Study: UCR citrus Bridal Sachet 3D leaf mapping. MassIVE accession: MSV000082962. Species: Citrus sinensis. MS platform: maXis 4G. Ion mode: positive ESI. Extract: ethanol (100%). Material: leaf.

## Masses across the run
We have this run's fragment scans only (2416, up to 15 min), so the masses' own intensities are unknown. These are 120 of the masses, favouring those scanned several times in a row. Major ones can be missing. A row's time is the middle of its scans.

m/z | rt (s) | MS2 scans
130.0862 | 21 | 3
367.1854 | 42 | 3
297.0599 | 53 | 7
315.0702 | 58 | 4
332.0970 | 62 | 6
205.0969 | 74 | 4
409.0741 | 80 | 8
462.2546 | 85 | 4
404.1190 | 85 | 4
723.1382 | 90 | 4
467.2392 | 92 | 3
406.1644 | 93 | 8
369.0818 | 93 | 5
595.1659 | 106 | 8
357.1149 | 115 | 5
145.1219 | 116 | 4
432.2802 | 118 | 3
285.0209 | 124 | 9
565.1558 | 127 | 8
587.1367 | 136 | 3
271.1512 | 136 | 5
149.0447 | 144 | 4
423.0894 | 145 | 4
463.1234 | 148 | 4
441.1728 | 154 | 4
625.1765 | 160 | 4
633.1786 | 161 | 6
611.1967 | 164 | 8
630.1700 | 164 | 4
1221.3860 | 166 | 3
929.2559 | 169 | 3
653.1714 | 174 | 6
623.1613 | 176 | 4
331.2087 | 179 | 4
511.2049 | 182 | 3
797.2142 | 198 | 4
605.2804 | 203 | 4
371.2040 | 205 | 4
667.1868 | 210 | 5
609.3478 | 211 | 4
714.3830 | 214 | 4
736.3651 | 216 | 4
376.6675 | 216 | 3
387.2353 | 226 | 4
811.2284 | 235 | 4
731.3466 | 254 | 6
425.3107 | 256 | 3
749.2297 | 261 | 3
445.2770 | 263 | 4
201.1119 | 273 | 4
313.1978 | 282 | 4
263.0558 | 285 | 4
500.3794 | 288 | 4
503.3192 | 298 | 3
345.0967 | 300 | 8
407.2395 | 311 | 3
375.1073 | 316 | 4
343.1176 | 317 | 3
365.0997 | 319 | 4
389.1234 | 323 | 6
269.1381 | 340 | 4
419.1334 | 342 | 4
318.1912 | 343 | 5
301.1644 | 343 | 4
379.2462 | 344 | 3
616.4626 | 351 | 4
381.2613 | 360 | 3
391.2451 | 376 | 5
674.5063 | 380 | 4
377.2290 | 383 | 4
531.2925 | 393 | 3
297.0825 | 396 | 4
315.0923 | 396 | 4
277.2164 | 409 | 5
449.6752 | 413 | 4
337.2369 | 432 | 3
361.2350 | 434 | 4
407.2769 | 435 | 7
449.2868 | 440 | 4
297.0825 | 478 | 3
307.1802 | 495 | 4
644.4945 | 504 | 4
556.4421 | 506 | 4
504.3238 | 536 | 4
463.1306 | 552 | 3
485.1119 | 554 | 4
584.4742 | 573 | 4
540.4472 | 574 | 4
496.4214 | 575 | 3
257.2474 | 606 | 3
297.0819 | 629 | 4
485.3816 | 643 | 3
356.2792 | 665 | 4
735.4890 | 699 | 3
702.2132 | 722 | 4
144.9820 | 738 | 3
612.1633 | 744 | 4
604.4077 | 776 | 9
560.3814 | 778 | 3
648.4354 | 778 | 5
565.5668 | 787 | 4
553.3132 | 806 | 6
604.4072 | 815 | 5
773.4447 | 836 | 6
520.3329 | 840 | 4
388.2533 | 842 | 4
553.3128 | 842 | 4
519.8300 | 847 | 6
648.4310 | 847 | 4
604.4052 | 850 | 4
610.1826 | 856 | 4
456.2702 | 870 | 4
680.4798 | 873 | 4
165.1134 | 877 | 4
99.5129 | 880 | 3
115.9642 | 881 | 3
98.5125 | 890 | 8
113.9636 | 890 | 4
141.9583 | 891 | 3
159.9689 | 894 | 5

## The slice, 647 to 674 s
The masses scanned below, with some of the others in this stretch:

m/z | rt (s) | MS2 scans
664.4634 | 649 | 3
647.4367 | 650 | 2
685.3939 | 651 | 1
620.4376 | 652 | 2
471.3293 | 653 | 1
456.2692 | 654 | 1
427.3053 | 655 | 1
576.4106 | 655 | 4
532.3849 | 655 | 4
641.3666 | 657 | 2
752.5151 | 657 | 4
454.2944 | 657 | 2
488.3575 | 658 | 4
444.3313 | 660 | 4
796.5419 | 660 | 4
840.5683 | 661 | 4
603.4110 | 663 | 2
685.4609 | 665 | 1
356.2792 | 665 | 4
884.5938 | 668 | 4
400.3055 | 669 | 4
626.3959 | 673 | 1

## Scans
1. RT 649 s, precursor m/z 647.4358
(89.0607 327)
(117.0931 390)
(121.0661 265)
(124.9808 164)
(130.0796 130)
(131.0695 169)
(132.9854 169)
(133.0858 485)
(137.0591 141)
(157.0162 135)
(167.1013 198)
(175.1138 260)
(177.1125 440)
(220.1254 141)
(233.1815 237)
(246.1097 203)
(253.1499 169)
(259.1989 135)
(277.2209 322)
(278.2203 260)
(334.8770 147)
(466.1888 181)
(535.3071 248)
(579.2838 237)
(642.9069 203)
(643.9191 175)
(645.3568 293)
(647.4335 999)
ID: Tentative composition C34H63O11+. This scan alone may not settle the call. Some main peaks are unassigned, so the spectrum may be mixed.

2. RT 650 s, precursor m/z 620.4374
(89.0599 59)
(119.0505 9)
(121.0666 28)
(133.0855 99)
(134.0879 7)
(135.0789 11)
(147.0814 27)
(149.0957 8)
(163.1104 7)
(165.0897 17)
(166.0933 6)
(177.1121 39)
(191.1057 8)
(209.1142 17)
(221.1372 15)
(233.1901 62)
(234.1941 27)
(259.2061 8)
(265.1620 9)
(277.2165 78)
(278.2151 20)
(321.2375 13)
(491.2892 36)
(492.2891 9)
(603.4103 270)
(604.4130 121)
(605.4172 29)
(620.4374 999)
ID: Neutral losses: NH3 to 603.4103. [M+NH4]+ of C32H58O10; best candidate, uncertain: Igepal CA, CC(C)(C)CC(C)(C)c1ccc(OCCOCCOCCOCCOCCOCCOCCOCCOCCO)cc1. Confidence 0.59. Likely class: Benzene and substituted derivatives.
Ranked candidates for C32H58O10 [M+NH4]+:
Igepal CA, CC(C)(C)CC(C)(C)c1ccc(OCCOCCOCCOCCOCCOCCOCCOCCOCCO)cc1: 59%
CCCCCCCCc1ccc(OCCOCCOCCOCCOCCOCCOCCOCCOCCO)cc1: 13%
not listed: 28%

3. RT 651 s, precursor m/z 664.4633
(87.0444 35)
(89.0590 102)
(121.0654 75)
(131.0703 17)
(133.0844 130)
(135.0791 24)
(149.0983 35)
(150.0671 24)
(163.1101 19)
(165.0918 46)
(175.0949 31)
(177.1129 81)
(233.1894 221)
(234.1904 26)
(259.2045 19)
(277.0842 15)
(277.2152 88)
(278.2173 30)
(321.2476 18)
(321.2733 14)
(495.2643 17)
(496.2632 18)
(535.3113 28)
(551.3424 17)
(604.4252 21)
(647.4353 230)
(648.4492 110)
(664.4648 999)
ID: Neutral losses: NH3 to 647.4353. [M+NH4]+ of C34H62O11; best candidate, uncertain: Oxtoxynol-10, CC(C)(C)CC(C)(C)c1ccc(OCCOCCOCCOCCOCCOCCOCCOCCOCCOCCO)cc1. Confidence 0.59. Likely class: Benzene and substituted derivatives.
Ranked candidates for C34H62O11 [M+NH4]+:
Oxtoxynol-10, CC(C)(C)CC(C)(C)c1ccc(OCCOCCOCCOCCOCCOCCOCCOCCOCCOCCO)cc1: 59%
CCCCCCCCc1ccc(OCCOCCOCCOCCOCCOCCOCCOCCOCCOCCO)cc1: 10%
CCCCCC(C)(C)c1ccc(OCCOCCOCCOCCOCCOCCOCCOCCOCCOCCO)cc1: 4%
not listed: 27%

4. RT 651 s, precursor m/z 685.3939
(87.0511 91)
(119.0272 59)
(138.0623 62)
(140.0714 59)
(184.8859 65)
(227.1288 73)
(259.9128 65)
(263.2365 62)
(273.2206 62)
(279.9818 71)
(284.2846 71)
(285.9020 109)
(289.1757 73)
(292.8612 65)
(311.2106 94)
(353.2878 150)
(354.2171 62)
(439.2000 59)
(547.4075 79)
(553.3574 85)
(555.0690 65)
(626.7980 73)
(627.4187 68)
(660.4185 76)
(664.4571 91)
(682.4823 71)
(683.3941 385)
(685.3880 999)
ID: The ion is C34H62KO11+. Another ion of the same compound would help confirm this.

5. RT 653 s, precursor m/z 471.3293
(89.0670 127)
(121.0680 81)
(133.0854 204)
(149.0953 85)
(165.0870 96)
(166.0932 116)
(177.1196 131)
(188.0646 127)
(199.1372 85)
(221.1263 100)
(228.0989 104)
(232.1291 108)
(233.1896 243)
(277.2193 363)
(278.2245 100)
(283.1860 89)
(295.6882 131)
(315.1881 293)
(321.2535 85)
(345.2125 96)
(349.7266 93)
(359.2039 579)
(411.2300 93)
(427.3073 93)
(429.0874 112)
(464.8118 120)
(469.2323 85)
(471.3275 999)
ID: The ion is C26H47O7+. Another ion of the same compound would help confirm this.

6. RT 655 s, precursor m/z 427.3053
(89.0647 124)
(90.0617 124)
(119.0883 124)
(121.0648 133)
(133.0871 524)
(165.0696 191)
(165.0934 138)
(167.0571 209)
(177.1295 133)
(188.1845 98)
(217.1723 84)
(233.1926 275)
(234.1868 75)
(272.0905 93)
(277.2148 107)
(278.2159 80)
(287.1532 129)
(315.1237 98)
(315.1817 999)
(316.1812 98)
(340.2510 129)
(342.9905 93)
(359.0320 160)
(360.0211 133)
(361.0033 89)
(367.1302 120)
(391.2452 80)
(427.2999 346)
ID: The ion is C24H43O6+. Another ion of the same compound would help confirm this.

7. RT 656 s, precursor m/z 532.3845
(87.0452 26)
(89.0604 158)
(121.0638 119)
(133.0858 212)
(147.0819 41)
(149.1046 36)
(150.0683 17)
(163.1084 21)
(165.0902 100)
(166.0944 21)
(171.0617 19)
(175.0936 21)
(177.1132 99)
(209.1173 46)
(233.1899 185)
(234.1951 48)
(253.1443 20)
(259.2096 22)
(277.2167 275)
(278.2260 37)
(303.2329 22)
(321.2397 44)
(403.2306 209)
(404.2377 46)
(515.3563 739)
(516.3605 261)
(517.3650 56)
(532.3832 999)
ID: Neutral losses: NH3 to 515.3563. [M+NH4]+ of C28H50O8, probably CC(C)(C)CC(C)(C)c1ccc(OCCOCCOCCOCCOCCOCCOCCO)cc1. Confidence 0.75. Likely class: Benzene and substituted derivatives.
Ranked candidates for C28H50O8 [M+NH4]+:
CC(C)(C)CC(C)(C)c1ccc(OCCOCCOCCOCCOCCOCCOCCO)cc1: 75%
CCCCCC(C)(C)c1ccc(OCCOCCOCCOCCOCCOCCOCCO)cc1: 4%
not listed: 21%

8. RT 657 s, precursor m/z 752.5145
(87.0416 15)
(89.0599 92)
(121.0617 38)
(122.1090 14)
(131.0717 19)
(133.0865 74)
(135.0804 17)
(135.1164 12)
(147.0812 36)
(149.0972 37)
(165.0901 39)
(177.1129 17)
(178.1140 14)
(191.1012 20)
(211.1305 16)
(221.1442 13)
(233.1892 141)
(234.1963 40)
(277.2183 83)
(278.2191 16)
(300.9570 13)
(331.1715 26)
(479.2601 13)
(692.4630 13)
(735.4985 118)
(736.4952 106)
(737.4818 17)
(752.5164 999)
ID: Tentative composition C38H74NO13+. Confidence 0.58.
Ranked candidates for C38H70O13 [M+NH4]+:
CCCCCCCCc1ccc(OCCOCCOCCOCCOCCOCCOCCOCCOCCOCCOCCOCCO)cc1: 7%
CC(C)(C)CC(C)(C)c1ccc(OCCOCCOCCOCCOCCOCCOCCOCCOCCOCCOCCOCCO)cc1: 3%
not listed: 90%

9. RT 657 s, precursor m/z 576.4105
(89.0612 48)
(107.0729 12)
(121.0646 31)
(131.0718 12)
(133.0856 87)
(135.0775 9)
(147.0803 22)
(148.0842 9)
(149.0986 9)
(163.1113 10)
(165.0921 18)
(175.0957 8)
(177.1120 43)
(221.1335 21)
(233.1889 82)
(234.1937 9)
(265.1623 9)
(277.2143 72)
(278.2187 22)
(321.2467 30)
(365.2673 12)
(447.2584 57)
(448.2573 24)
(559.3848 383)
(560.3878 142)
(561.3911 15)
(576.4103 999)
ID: Neutral losses: NH3 to 559.3848. [M+NH4]+ of C30H54O9, probably Anapoe-X-114, CC(C)(C)CC(C)(C)c1ccc(OCCOCCOCCOCCOCCOCCOCCOCCO)cc1. Confidence 0.74. Likely class: Benzene and substituted derivatives.
Ranked candidates for C30H54O9 [M+NH4]+:
Anapoe-X-114, CC(C)(C)CC(C)(C)c1ccc(OCCOCCOCCOCCOCCOCCOCCOCCO)cc1: 74%
CCCCCCCCc1ccc(OCCOCCOCCOCCOCCOCCOCCOCCO)cc1: 4%
not listed: 22%

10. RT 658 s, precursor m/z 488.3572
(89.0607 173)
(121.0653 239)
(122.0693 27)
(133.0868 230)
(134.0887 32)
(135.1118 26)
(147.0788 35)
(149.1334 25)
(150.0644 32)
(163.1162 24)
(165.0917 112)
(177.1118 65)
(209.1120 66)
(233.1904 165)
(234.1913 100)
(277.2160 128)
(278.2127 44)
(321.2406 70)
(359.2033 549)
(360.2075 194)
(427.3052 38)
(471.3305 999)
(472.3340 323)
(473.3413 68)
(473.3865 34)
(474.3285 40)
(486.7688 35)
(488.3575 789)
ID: Neutral losses: NH3 to 471.3305. [M+NH4]+ of C26H46O7, probably CC(C)(C)CC(C)(C)c1ccc(OCCOCCOCCOCCOCCOCCO)cc1. Confidence 0.74. Likely class: Benzene and substituted derivatives.
Ranked candidates for C26H46O7 [M+NH4]+:
CC(C)(C)CC(C)(C)c1ccc(OCCOCCOCCOCCOCCOCCO)cc1: 74%
not listed: 26%

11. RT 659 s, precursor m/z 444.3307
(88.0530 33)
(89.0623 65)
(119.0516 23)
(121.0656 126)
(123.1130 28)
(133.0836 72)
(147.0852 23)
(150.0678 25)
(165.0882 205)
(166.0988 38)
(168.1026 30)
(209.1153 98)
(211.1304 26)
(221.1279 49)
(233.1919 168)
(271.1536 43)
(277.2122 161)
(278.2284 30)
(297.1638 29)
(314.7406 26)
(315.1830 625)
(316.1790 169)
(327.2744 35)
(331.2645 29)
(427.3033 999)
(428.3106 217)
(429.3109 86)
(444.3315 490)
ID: Neutral losses: NH3 to 427.3033. [M+NH4]+ of C24H42O6, probably CC(C)(C)CC(C)(C)c1ccc(OCCOCCOCCOCCOCCO)cc1. Confidence 0.73. Likely class: Benzene and substituted derivatives.
Ranked candidates for C24H42O6 [M+NH4]+:
CC(C)(C)CC(C)(C)c1ccc(OCCOCCOCCOCCOCCO)cc1: 73%
CCCCCC(C)(C)c1ccc(OCCOCCOCCOCCOCCO)cc1: 5%
not listed: 22%

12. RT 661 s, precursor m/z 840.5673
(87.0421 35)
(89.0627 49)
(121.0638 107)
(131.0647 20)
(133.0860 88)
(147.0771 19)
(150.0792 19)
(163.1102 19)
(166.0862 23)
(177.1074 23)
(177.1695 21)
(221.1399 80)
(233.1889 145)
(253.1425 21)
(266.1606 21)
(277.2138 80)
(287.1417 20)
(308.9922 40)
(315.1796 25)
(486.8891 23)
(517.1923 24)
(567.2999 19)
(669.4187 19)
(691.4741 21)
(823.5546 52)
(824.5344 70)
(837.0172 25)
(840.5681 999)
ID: Tentative composition C42H82NO15+. This scan alone may not settle the call. Confidence 0.79.
Ranked candidates for C42H78O15 [M+NH4]+:
CCCCCCCCc1ccc(OCCOCCOCCOCCOCCOCCOCCOCCOCCOCCOCCOCCOCCOCCO)cc1: 10%
Triton X-100.14, CC(C)(C)CC(C)(C)c1ccc(OCCOCCOCCOCCOCCOCCOCCOCCOCCOCCOCCOCCOCCOCCO)cc1: 5%
not listed: 85%

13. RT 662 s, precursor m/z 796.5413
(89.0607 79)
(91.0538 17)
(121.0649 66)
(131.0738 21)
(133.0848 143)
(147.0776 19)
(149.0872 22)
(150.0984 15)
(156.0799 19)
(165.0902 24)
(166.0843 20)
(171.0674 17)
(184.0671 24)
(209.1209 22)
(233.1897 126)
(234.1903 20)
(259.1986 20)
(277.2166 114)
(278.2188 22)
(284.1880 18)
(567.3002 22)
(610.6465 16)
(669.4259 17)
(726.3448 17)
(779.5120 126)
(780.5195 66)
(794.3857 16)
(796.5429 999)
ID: Neutral losses: NH3 to 779.5120. Tentative composition C40H78NO14+. Confidence 0.58.
Ranked candidates for C40H74O14 [M+NH4]+:
Triton X-100.13, CC(C)(C)CC(C)(C)c1ccc(OCCOCCOCCOCCOCCOCCOCCOCCOCCOCCOCCOCCOCCO)cc1: 15%
CCCCCCCCc1ccc(OCCOCCOCCOCCOCCOCCOCCOCCOCCOCCOCCOCCOCCO)cc1: 10%
not listed: 75%

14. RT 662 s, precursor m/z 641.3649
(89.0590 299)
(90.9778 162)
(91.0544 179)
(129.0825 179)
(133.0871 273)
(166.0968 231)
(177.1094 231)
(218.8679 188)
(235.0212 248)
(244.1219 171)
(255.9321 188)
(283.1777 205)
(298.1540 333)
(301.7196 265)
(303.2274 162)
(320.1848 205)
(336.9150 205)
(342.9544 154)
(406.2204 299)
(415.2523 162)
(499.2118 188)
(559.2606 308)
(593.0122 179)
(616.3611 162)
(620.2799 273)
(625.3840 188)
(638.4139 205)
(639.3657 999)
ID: The ion is C32H58KO10+. Another ion of the same compound would help confirm this.

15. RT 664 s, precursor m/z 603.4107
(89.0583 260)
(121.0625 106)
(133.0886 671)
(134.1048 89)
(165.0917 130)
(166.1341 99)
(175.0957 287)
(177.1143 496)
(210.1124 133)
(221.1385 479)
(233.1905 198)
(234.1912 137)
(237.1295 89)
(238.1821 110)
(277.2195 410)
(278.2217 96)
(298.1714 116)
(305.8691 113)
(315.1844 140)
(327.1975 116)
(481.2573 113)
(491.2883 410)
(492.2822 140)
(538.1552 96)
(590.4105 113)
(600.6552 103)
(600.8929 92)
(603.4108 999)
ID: Tentative composition C32H59O10+. This scan alone may not settle the call.

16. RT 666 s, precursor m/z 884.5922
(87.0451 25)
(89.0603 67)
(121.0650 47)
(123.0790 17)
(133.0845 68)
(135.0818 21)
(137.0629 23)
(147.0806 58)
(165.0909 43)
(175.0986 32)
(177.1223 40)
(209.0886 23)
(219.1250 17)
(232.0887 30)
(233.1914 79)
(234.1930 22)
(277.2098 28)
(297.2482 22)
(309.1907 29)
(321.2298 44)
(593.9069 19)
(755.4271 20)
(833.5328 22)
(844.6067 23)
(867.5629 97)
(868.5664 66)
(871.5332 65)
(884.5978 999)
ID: Neutral losses: NH3 to 867.5629. By mass alone: 89.0603 C4H9O2+, 87.0451 C4H7O2+. Possible markers: 89.0603 (polyethylene glycol unit). No confident formula. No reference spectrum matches.

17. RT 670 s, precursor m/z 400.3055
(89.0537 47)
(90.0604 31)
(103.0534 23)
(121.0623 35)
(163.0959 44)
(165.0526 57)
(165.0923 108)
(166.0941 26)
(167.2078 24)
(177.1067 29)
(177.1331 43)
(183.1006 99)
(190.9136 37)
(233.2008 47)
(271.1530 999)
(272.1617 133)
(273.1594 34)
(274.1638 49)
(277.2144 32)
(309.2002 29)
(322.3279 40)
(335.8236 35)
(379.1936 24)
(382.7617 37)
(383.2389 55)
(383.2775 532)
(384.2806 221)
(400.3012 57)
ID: Neutral losses: NH3 to 383.2775. [M+NH4]+ of C22H38O5; best candidate, uncertain: Triton X-45(n=4), CC(C)(C)CC(C)(C)c1ccc(OCCOCCOCCOCCO)cc1. Confidence 0.67.
Ranked candidates for C22H38O5 [M+NH4]+:
Triton X-45(n=4), CC(C)(C)CC(C)(C)c1ccc(OCCOCCOCCOCCO)cc1: 67%
not listed: 33%

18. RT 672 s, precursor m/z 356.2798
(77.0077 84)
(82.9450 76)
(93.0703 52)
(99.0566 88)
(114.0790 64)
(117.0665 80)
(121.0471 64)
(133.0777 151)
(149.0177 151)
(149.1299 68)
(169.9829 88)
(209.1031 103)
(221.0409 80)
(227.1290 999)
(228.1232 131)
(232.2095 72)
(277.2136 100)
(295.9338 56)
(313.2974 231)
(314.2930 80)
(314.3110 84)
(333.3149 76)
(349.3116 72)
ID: Tentative composition C20H38NO4+. This scan alone may not settle the call. Confidence 0.81.

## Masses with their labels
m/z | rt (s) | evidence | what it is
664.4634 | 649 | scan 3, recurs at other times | tentatively Oxtoxynol-10, C34H62O11 [M+NH4]+, usually a lab contaminant (perhaps background, or a peak's tail)
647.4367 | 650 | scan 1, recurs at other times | tentatively C34H63O11+ (the spectrum may be mixed) (perhaps background, or a peak's tail)
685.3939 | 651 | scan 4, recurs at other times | probably C34H62KO11+ (perhaps background, or a peak's tail)
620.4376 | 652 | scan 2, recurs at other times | tentatively Igepal CA, C32H58O10 [M+NH4]+, usually a lab contaminant (perhaps background, or a peak's tail)
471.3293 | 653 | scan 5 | probably C26H47O7+
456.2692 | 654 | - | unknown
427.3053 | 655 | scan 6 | probably C24H43O6+
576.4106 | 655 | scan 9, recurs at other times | likely Anapoe-X-114, C30H54O9 [M+NH4]+, usually a lab contaminant (perhaps background, or a peak's tail)
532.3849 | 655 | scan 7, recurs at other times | likely CC(C)(C)CC(C)(C)c1ccc(OCCOCCOCCOCCOCCOCCOCCO)cc1, C28H50O8 [M+NH4]+, usually a lab contaminant (perhaps background, or a peak's tail)
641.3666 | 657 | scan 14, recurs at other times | probably C32H58KO10+ (perhaps background, or a peak's tail)
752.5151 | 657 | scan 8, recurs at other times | tentatively C38H74NO13+ (perhaps background, or a peak's tail)
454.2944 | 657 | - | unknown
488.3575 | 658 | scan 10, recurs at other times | likely CC(C)(C)CC(C)(C)c1ccc(OCCOCCOCCOCCOCCOCCO)cc1, C26H46O7 [M+NH4]+, usually a lab contaminant (perhaps background, or a peak's tail)
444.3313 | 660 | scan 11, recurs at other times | likely CC(C)(C)CC(C)(C)c1ccc(OCCOCCOCCOCCOCCO)cc1, C24H42O6 [M+NH4]+, usually a lab contaminant (perhaps background, or a peak's tail)
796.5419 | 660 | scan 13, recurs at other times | tentatively C40H78NO14+ (perhaps background, or a peak's tail)
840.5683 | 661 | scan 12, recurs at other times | tentatively C42H82NO15+ (perhaps background, or a peak's tail)
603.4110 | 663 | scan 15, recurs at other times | tentatively C32H59O10+ (perhaps background, or a peak's tail)
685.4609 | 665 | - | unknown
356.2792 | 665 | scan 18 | tentatively C20H38NO4+
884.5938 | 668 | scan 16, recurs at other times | unknown (perhaps background, or a peak's tail)
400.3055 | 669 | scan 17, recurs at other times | tentatively Triton X-45(n=4), C22H38O5 [M+NH4]+, usually a lab contaminant (perhaps background, or a peak's tail)
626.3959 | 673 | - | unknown